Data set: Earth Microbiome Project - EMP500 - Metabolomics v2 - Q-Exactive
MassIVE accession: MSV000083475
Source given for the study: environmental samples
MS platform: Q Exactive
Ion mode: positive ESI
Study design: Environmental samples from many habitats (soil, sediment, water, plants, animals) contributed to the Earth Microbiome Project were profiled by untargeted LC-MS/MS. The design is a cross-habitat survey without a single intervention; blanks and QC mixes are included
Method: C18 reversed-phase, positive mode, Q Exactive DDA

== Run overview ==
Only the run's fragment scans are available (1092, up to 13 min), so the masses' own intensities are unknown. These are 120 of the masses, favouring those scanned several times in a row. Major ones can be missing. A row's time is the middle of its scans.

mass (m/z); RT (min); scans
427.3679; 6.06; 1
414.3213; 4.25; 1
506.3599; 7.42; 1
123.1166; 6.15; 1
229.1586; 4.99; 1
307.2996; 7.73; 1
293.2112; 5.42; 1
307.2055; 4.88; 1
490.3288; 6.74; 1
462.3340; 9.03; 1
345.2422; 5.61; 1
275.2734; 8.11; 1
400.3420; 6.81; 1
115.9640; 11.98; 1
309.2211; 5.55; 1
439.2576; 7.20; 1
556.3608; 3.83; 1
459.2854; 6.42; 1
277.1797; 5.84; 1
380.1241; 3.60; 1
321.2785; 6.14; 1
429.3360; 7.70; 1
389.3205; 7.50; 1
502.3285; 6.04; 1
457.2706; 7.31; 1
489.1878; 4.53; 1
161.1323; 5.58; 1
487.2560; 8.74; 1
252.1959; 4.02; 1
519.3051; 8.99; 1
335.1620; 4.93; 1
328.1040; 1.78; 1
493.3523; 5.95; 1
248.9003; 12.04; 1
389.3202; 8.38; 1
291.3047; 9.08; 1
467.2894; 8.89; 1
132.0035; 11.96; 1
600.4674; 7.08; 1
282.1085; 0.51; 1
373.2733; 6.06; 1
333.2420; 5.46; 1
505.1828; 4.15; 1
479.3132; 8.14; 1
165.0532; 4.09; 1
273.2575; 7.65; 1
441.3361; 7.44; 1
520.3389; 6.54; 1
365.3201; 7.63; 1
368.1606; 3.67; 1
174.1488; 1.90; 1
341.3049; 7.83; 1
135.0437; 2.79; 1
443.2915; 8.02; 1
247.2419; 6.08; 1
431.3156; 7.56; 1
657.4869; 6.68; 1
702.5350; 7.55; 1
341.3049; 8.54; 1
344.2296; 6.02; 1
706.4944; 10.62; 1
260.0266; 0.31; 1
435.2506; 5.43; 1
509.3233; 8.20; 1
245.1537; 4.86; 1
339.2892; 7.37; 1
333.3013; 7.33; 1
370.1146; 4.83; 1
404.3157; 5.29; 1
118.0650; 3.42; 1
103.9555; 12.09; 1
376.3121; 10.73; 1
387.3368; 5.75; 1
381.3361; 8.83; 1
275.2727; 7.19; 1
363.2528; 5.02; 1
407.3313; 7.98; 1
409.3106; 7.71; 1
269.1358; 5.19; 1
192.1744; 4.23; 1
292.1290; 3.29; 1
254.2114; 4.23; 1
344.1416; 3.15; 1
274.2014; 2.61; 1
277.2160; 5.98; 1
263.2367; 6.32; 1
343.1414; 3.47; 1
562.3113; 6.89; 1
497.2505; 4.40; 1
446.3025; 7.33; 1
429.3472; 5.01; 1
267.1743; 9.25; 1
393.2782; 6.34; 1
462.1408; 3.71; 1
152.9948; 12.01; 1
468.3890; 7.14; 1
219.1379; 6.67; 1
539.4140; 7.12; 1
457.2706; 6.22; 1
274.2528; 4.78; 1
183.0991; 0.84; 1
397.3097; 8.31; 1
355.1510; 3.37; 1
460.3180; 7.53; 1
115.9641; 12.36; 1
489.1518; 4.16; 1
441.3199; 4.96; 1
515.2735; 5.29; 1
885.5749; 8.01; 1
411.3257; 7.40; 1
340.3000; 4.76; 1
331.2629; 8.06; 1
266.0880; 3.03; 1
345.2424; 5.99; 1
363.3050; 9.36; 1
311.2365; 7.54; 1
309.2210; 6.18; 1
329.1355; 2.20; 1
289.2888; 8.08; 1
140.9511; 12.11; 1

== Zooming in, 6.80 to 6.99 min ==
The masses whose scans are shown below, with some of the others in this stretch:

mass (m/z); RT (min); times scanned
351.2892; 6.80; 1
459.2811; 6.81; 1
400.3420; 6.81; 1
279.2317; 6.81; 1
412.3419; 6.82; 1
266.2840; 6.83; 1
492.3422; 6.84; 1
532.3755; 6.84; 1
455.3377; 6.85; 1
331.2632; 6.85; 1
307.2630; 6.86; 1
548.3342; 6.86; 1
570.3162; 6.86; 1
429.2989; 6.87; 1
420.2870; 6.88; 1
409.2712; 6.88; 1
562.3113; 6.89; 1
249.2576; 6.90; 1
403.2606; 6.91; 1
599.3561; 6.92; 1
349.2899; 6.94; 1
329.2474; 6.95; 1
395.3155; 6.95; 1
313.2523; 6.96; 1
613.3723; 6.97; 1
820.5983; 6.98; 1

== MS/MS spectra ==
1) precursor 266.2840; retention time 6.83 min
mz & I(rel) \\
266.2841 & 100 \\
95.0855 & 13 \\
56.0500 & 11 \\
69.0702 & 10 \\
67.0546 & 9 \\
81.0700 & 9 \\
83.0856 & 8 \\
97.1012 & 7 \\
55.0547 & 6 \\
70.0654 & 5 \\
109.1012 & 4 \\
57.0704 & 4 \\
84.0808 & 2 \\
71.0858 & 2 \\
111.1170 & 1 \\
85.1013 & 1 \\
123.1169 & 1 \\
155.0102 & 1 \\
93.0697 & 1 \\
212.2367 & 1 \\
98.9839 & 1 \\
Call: The ion is C18H36N+.
Peak formulas, by exact mass: 55.0547: C4H7+ | 56.0500: C3H6N+ | 57.0704: C4H9+ | 67.0546: C5H7+ | 69.0702: C5H9+ | 70.0654: C4H8N+ | 71.0858: C5H11+ | 81.0700: C6H9+ | 83.0856: C6H11+ | 84.0808: C5H10N+ | 85.1013: C6H13+ | 93.0697: C7H9+ | 95.0855: C7H11+ | 97.1012: C7H13+ | 109.1012: C8H13+ | 111.1170: C8H15+ | 123.1169: C9H15+ | 212.2367: C14H30N+ (C4H6 lost) | 266.2841: C18H36N+ (precursor)

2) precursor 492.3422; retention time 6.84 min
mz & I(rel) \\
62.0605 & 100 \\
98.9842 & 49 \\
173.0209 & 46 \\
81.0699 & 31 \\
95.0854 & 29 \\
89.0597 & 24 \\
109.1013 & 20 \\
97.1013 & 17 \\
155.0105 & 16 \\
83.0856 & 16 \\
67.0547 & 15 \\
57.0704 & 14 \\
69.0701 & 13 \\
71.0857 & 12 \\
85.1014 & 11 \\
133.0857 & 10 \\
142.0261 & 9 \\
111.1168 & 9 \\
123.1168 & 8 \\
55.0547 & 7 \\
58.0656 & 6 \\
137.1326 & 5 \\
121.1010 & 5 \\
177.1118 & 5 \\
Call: Low-mass fragments fit 137.1326 C10H17+, 133.0857 C6H13O3+, 123.1168 C9H15+, 111.1168 C8H15+, 109.1013 C8H13+, 97.1013 C7H13+, 95.0854 C7H11+, 89.0597 C4H9O2+, 85.1014 C6H13+, 83.0856 C6H11+, 81.0699 C6H9+, 71.0857 C5H11+, 69.0701 C5H9+, 67.0547 C5H7+, 62.0605 C2H8NO+. Commonly read as 89.0597 (polyethylene glycol unit), though other structures fit. No confident formula. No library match.

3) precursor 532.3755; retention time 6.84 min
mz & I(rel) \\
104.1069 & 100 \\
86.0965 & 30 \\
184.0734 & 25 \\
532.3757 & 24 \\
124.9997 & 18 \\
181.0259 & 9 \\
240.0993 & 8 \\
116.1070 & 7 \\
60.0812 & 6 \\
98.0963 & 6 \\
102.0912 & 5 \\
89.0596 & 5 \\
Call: Tentatively the lipid LPC O-20:3 (C28H54NO6P, [M+H]+).
Peak formulas, by exact mass: 60.0812: C3H10N+ | 86.0965: C5H12N+ | 98.0963: C6H12N+ | 102.0912: C5H12NO+ | 104.1069: C5H14NO+ | 116.1070: C6H14NO+ | 124.9997: C2H6O4P+ | 181.0259: C5H10O5P+ | 184.0734: C5H15NO4P+ | 240.0993: C8H19NO5P+ | 532.3757: C28H55NO6P+ (precursor)

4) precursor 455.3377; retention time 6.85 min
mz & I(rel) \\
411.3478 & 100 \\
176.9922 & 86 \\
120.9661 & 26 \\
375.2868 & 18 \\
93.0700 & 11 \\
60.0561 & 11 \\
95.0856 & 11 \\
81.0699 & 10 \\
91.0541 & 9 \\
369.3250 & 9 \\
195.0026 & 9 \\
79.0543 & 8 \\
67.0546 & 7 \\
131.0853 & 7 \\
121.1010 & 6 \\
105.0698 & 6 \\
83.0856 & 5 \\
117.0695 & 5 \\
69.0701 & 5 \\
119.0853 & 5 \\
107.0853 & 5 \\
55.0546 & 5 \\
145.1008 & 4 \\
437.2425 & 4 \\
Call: Neutral losses: CO2 to 411.3478. Low-mass fragments fit 131.0853 C10H11+, 117.0695 C9H9+, 105.0698 C8H9+, 95.0856 C7H11+, 93.0700 C7H9+, 91.0541 C7H7+, 83.0856 C6H11+, 81.0699 C6H9+, 79.0543 C6H7+, 69.0701 C5H9+, 67.0546 C5H7+. No confident formula. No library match.

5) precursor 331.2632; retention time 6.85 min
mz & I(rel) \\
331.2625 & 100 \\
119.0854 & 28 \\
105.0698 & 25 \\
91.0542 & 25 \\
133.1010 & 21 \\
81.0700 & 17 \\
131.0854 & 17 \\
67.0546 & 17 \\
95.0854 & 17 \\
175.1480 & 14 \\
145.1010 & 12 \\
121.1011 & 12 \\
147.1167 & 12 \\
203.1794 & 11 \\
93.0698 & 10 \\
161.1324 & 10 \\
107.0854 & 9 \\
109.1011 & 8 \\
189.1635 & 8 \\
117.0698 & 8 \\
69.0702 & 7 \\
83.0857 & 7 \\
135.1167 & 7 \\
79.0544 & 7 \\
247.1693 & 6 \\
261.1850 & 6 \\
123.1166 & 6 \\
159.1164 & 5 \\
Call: C22H35O2+; most likely C22H34O2 as [M+H]+. No structure assigned. Likely class: Fatty Acyls.
Peak formulas, by exact mass: 67.0546: C5H7+ | 69.0702: C5H9+ | 79.0544: C6H7+ | 81.0700: C6H9+ | 83.0857: C6H11+ | 91.0542: C7H7+ | 93.0698: C7H9+ | 95.0854: C7H11+ | 105.0698: C8H9+ | 107.0854: C8H11+ | 109.1011: C8H13+ | 117.0698: C9H9+ | 119.0854: C9H11+ | 123.1166: C9H15+ | 131.0854: C10H11+ | 133.1010: C10H13+ | 135.1167: C10H15+ | 145.1010: C11H13+ | 147.1167: C11H15+ | 159.1164: C12H15+ | 161.1324: C12H17+ | 175.1480: C13H19+ | 189.1635: C14H21+ | 203.1794: C15H23+ | 247.1693: C16H23O2+ (C6H12 lost) | 261.1850: C17H25O2+ (C5H10 lost) | 331.2625: C22H35O2+ (precursor)

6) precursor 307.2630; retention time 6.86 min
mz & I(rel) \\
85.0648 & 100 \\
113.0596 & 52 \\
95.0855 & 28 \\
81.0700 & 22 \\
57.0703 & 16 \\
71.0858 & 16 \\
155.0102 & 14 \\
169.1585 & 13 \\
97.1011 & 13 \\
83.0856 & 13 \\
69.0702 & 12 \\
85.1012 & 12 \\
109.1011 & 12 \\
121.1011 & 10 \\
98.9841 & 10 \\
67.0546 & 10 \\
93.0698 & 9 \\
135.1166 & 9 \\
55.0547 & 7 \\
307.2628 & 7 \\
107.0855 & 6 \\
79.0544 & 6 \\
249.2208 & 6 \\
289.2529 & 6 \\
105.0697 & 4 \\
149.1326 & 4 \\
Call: The ion is C20H35O2+.
Peak formulas, by exact mass: 55.0547: C4H7+ | 57.0703: C4H9+ | 67.0546: C5H7+ | 69.0702: C5H9+ | 71.0858: C5H11+ | 79.0544: C6H7+ | 81.0700: C6H9+ | 83.0856: C6H11+ | 85.0648: C5H9O+ | 85.1012: C6H13+ | 93.0698: C7H9+ | 95.0855: C7H11+ | 97.1011: C7H13+ | 105.0697: C8H9+ | 107.0855: C8H11+ | 109.1011: C8H13+ | 113.0596: C6H9O2+ | 135.1166: C10H15+ | 149.1326: C11H17+ | 169.1585: C11H21O+ | 249.2208: C17H29O+ (C3H6O lost) | 289.2529: C20H33O+ (H2O lost) | 307.2628: C20H35O2+ (precursor)

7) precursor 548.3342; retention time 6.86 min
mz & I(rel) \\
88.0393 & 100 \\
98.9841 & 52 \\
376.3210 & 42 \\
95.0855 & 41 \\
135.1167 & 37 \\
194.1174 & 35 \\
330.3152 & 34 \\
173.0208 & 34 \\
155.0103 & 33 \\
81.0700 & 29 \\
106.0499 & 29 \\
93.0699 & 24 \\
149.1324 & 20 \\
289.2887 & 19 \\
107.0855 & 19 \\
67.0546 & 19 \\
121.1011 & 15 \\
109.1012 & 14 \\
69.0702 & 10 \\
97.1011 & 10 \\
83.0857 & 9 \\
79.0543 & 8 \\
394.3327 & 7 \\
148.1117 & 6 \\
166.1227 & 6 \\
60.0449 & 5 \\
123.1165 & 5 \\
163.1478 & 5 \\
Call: Tentative composition C27H51NO8P+. This ion alone may not settle the call.
Peak formulas, by exact mass: 60.0449: C2H6NO+ | 67.0546: C5H7+ | 69.0702: C5H9+ | 79.0543: C6H7+ | 81.0700: C6H9+ | 83.0857: C6H11+ | 88.0393: C3H6NO2+ | 93.0699: C7H9+ | 95.0855: C7H11+ | 97.1011: C7H13+ | 98.9841: H4O4P+ | 106.0499: C3H8NO3+ | 107.0855: C8H11+ | 109.1012: C8H13+ | 123.1165: C9H15+ | 135.1167: C10H15+ | 148.1117: C10H14N+ | 149.1324: C11H17+ | 155.0103: C3H8O5P+ | 163.1478: C12H19+ | 166.1227: C10H16NO+ | 173.0208: C3H10O6P+ | 194.1174: C11H16NO2+ | 289.2887: C21H37+ | 330.3152: C23H40N+ | 376.3210: C24H42NO2+

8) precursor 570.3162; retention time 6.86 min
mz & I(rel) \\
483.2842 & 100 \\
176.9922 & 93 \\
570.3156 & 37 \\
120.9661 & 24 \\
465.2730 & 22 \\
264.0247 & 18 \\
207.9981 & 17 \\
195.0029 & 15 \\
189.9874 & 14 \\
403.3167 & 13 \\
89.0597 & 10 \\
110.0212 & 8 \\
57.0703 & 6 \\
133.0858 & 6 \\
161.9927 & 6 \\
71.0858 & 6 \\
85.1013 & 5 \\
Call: Tentative composition C27H50NNaO8P+.
Peak formulas, by exact mass: 57.0703: C4H9+ | 71.0858: C5H11+ | 85.1013: C6H13+ | 110.0212: C3H5NNaO2+ | 161.9927: C2H6NNaO4P+ | 176.9922: C3H7NaO5P+ | 189.9874: C3H6NNaO5P+ | 195.0029: C3H9NaO6P+ | 207.9981: C3H8NNaO6P+ | 264.0247: C6H12NNaO7P+ | 465.2730: C24H43NaO5P+ | 483.2842: C24H45NaO6P+ (C3H5NO2 lost) | 570.3156: C27H50NNaO8P+ (precursor)

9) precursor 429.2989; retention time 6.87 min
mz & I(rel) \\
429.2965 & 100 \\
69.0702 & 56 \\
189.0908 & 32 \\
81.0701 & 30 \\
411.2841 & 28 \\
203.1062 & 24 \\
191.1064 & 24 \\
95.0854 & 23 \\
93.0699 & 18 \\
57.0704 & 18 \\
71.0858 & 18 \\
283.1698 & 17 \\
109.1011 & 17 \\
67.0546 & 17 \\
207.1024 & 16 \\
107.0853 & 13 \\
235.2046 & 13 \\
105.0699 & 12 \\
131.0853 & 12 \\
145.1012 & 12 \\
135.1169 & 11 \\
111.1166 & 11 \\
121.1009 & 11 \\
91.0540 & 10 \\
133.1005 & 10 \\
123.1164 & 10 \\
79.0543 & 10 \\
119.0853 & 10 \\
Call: Low-mass fragments fit 145.1012 C11H13+, 135.1169 C10H15+, 131.0853 C10H11+, 123.1164 C9H15+, 119.0853 C9H11+, 111.1166 C8H15+, 109.1011 C8H13+, 107.0853 C8H11+, 105.0699 C8H9+, 95.0854 C7H11+, 93.0699 C7H9+, 91.0540 C7H7+, 81.0701 C6H9+, 79.0543 C6H7+, 71.0858 C5H11+, 69.0702 C5H9+, 67.0546 C5H7+. Commonly read as 91.0540 (benzyl or tropylium), though other structures fit. Tentative formulas, best first: C27H41O4+, score 0.35. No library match. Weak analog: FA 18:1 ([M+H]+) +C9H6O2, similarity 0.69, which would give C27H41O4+.

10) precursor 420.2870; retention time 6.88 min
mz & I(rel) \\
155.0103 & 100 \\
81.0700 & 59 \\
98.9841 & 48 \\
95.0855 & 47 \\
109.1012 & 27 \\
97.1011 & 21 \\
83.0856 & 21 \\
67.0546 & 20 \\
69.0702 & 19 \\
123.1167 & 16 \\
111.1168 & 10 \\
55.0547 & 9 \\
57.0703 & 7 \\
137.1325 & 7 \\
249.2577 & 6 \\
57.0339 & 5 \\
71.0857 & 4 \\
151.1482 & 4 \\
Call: Tentative composition C21H43NO5P+. This ion alone may not settle the call.
Peak formulas, by exact mass: 55.0547: C4H7+ | 57.0339: C3H5O+ | 57.0703: C4H9+ | 67.0546: C5H7+ | 69.0702: C5H9+ | 71.0857: C5H11+ | 81.0700: C6H9+ | 83.0856: C6H11+ | 95.0855: C7H11+ | 97.1011: C7H13+ | 98.9841: H4O4P+ | 109.1012: C8H13+ | 111.1168: C8H15+ | 123.1167: C9H15+ | 137.1325: C10H17+ | 151.1482: C11H19+ | 155.0103: C3H8O5P+ | 249.2577: C18H33+

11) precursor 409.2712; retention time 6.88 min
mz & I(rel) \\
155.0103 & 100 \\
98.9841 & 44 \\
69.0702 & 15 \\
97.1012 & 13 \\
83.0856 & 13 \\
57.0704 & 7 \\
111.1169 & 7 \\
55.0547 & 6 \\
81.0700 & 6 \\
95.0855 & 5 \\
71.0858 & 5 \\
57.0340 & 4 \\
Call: C20H42O6P+; most likely C20H41O6P as [M+H]+. No structure assigned.
Peak formulas, by exact mass: 55.0547: C4H7+ | 57.0340: C3H5O+ | 57.0704: C4H9+ | 69.0702: C5H9+ | 71.0858: C5H11+ | 81.0700: C6H9+ | 83.0856: C6H11+ | 95.0855: C7H11+ | 97.1012: C7H13+ | 98.9841: H4O4P+ | 111.1169: C8H15+ | 155.0103: C3H8O5P+

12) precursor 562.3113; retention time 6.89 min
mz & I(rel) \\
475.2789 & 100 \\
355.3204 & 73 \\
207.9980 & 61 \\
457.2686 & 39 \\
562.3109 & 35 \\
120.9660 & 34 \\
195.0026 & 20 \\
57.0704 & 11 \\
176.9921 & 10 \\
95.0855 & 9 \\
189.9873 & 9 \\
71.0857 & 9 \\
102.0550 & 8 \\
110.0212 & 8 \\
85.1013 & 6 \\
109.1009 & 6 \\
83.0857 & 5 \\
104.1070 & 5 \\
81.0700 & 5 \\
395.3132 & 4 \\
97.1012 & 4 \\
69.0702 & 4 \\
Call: Probably LPS 19:0, C25H50NO9P, as [M+Na]+.
Peak formulas, by exact mass: 57.0704: C4H9+ | 69.0702: C5H9+ | 71.0857: C5H11+ | 81.0700: C6H9+ | 83.0857: C6H11+ | 85.1013: C6H13+ | 95.0855: C7H11+ | 97.1012: C7H13+ | 102.0550: C4H8NO2+ | 104.1070: C5H14NO+ | 109.1009: C8H13+ | 110.0212: C3H5NNaO2+ | 176.9921: C3H7NaO5P+ | 189.9873: C3H6NNaO5P+ | 195.0026: C3H9NaO6P+ | 207.9980: C3H8NNaO6P+ | 355.3204: C22H43O3+ | 395.3132: C22H44NaO4+ | 457.2686: C22H43NaO6P+ | 475.2789: C22H45NaO7P+ (C3H5NO2 lost) | 562.3109: C25H50NNaO9P+ (precursor)

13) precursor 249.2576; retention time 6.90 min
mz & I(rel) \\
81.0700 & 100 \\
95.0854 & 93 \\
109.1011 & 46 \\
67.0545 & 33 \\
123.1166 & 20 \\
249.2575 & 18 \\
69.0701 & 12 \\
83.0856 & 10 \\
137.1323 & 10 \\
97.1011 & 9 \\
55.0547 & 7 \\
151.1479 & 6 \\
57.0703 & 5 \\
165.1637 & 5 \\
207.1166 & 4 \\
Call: The ion is C18H33+.
Peak formulas, by exact mass: 55.0547: C4H7+ | 57.0703: C4H9+ | 67.0545: C5H7+ | 69.0701: C5H9+ | 81.0700: C6H9+ | 83.0856: C6H11+ | 95.0854: C7H11+ | 97.1011: C7H13+ | 109.1011: C8H13+ | 123.1166: C9H15+ | 137.1323: C10H17+ | 151.1479: C11H19+ (C7H14 lost) | 165.1637: C12H21+ (C6H12 lost) | 249.2575: C18H33+ (precursor)

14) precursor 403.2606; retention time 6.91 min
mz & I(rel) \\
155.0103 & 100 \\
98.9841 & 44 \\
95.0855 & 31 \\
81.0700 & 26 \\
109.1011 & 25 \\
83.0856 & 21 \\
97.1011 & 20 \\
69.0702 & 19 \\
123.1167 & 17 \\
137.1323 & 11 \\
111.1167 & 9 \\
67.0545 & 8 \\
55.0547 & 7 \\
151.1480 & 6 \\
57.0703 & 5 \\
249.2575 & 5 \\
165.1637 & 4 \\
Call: Tentative composition C23H40KO3+. This ion alone may not settle the call.
Peak formulas, by exact mass: 55.0547: C4H7+ | 57.0703: C4H9+ | 67.0545: C5H7+ | 69.0702: C5H9+ | 81.0700: C6H9+ | 83.0856: C6H11+ | 95.0855: C7H11+ | 97.1011: C7H13+ | 98.9841: C2H4KO2+ | 109.1011: C8H13+ | 111.1167: C8H15+ | 123.1167: C9H15+ | 137.1323: C10H17+ | 151.1480: C11H19+ | 155.0103: C5H8KO3+ | 165.1637: C12H21+ | 249.2575: C18H33+

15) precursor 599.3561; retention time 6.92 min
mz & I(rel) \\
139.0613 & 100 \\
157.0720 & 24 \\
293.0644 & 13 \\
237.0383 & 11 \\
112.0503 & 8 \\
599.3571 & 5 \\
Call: Tentative composition C33H52NaO8+. This ion alone may not settle the call.

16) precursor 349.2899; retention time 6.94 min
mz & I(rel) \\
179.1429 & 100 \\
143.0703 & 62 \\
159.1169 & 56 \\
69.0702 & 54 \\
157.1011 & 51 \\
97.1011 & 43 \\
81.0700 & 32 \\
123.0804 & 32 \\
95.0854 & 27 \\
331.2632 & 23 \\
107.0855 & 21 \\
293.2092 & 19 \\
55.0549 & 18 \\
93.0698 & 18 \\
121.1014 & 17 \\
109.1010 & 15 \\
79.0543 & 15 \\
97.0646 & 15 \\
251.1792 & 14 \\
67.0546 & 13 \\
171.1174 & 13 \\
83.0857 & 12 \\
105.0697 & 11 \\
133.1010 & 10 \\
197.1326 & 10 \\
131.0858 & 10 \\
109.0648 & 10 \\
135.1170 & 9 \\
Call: Low-mass fragments fit 159.1169 C12H15+, 157.1011 C12H13+, 143.0703 C7H11O3+, 135.1170 C10H15+, 133.1010 C10H13+, 131.0858 C10H11+, 123.0804 C8H11O+, 109.1010 C8H13+, 109.0648 C7H9O+, 107.0855 C8H11+, 105.0697 C8H9+, 97.1011 C7H13+, 97.0646 C6H9O+, 95.0854 C7H11+, 93.0698 C7H9+, 83.0857 C6H11+, 81.0700 C6H9+, 79.0543 C6H7+, 69.0702 C5H9+, 67.0546 C5H7+. No confident formula. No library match.

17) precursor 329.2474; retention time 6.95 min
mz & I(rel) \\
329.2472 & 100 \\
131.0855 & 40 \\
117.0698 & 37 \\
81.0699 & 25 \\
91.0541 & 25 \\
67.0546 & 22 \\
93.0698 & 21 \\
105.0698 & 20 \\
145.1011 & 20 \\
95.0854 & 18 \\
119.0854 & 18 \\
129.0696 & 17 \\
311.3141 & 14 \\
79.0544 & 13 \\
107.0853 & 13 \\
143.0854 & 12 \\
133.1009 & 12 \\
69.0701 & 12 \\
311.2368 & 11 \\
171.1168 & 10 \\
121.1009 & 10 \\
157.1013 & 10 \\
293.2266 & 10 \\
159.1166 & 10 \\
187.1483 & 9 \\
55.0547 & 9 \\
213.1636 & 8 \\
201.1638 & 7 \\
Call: Probably FA 22:5;O, C22H34O3, as [M+H-H2O]+.
Peak formulas, by exact mass: 55.0547: C4H7+ | 67.0546: C5H7+ | 69.0701: C5H9+ | 79.0544: C6H7+ | 81.0699: C6H9+ | 91.0541: C7H7+ | 93.0698: C7H9+ | 95.0854: C7H11+ | 105.0698: C8H9+ | 107.0853: C8H11+ | 117.0698: C9H9+ | 119.0854: C9H11+ | 129.0696: C10H9+ | 131.0855: C10H11+ | 133.1009: C10H13+ | 143.0854: C11H11+ | 145.1011: C11H13+ | 157.1013: C12H13+ | 159.1166: C12H15+ | 171.1168: C13H15+ | 187.1483: C14H19+ | 201.1638: C15H21+ | 213.1636: C16H21+ | 293.2266: C22H29+ (2 H2O lost) | 311.2368: C22H31O+ (H2O lost) | 329.2472: C22H33O2+ (precursor)

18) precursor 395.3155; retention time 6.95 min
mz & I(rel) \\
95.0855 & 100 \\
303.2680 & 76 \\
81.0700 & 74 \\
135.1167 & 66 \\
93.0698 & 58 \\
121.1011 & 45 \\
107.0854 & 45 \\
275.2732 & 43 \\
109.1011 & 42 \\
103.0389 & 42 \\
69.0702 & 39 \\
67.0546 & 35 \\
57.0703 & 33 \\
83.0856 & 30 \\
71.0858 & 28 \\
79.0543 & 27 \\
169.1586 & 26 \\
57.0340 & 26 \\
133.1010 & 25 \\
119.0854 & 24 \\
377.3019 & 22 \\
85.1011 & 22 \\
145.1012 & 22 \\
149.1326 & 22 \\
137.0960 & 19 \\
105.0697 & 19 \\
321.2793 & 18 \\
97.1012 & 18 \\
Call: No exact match. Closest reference: MG 18:3 ([M+H]+ 353.2686), shifted by +42.0470 (+C3H6). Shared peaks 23, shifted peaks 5. So [M+H]+ of C24H42O4. Treat the relationship as a lead only.
Peak formulas, by exact mass: 57.0340: C3H5O+ | 57.0703: C4H9+ | 67.0546: C5H7+ | 69.0702: C5H9+ | 79.0543: C6H7+ | 81.0700: C6H9+ | 83.0856: C6H11+ | 93.0698: C7H9+ | 95.0855: C7H11+ | 97.1012: C7H13+ | 105.0697: C8H9+ | 107.0854: C8H11+ | 109.1011: C8H13+ | 119.0854: C9H11+ | 133.1010: C10H13+ | 135.1167: C10H15+ | 145.1012: C11H13+ | 149.1326: C11H17+ | 275.2732: C20H35+ | 303.2680: C21H35O+ (C3H8O3 lost)

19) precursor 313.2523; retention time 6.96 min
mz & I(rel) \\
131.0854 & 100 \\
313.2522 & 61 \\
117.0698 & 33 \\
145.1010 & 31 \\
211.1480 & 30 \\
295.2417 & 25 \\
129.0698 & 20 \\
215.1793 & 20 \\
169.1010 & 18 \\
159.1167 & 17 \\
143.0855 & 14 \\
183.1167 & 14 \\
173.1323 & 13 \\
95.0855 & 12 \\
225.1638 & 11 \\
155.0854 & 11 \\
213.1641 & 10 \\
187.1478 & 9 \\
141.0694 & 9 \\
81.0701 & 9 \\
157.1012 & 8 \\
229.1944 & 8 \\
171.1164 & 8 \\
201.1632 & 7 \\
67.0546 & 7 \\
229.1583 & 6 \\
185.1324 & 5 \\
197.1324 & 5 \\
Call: The ion is C22H33O+.
Peak formulas, by exact mass: 67.0546: C5H7+ | 81.0701: C6H9+ | 95.0855: C7H11+ | 117.0698: C9H9+ | 129.0698: C10H9+ | 131.0854: C10H11+ | 141.0694: C11H9+ | 143.0855: C11H11+ | 145.1010: C11H13+ | 155.0854: C12H11+ | 157.1012: C12H13+ | 159.1167: C12H15+ | 169.1010: C13H13+ | 171.1164: C13H15+ | 173.1323: C13H17+ | 183.1167: C14H15+ | 185.1324: C14H17+ | 187.1478: C14H19+ | 197.1324: C15H17+ | 201.1632: C15H21+ | 211.1480: C16H19+ | 213.1641: C16H21+ | 215.1793: C16H23+ (C6H10O lost) | 225.1638: C17H21+ (C5H12O lost) | 229.1583: C16H21O+ (C6H12 lost) | 229.1944: C17H25+ (C5H8O lost) | 295.2417: C22H31+ (H2O lost) | 313.2522: C22H33O+ (precursor)

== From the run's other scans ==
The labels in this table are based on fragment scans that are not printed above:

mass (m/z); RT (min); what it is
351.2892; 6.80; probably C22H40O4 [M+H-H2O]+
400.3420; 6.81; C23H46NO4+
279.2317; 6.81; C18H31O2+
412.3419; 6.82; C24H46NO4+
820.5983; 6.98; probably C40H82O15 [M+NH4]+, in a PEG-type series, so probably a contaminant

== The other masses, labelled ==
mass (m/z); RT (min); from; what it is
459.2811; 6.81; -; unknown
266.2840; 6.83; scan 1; C18H36N+
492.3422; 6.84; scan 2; unknown
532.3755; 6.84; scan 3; tentatively LPC O-20:3, C28H54NO6P [M+H]+
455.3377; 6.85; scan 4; unknown
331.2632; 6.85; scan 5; probably C22H34O2 [M+H]+
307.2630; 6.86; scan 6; C20H35O2+
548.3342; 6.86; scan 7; tentatively C27H51NO8P+
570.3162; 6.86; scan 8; tentatively C27H50NNaO8P+
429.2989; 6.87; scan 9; unknown
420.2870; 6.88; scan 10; tentatively C21H43NO5P+
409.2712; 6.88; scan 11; probably C20H41O6P [M+H]+
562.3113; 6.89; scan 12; likely LPS 19:0, C25H50NO9P [M+Na]+
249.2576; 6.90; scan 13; C18H33+
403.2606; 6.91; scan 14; tentatively C23H40KO3+
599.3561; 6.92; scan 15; tentatively C33H52NaO8+
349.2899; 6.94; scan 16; unknown
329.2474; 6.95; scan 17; likely FA 22:5;O, C22H34O3 [M+H-H2O]+
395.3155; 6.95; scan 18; probably C24H42O4 [M+H]+
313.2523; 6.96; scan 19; C22H33O+
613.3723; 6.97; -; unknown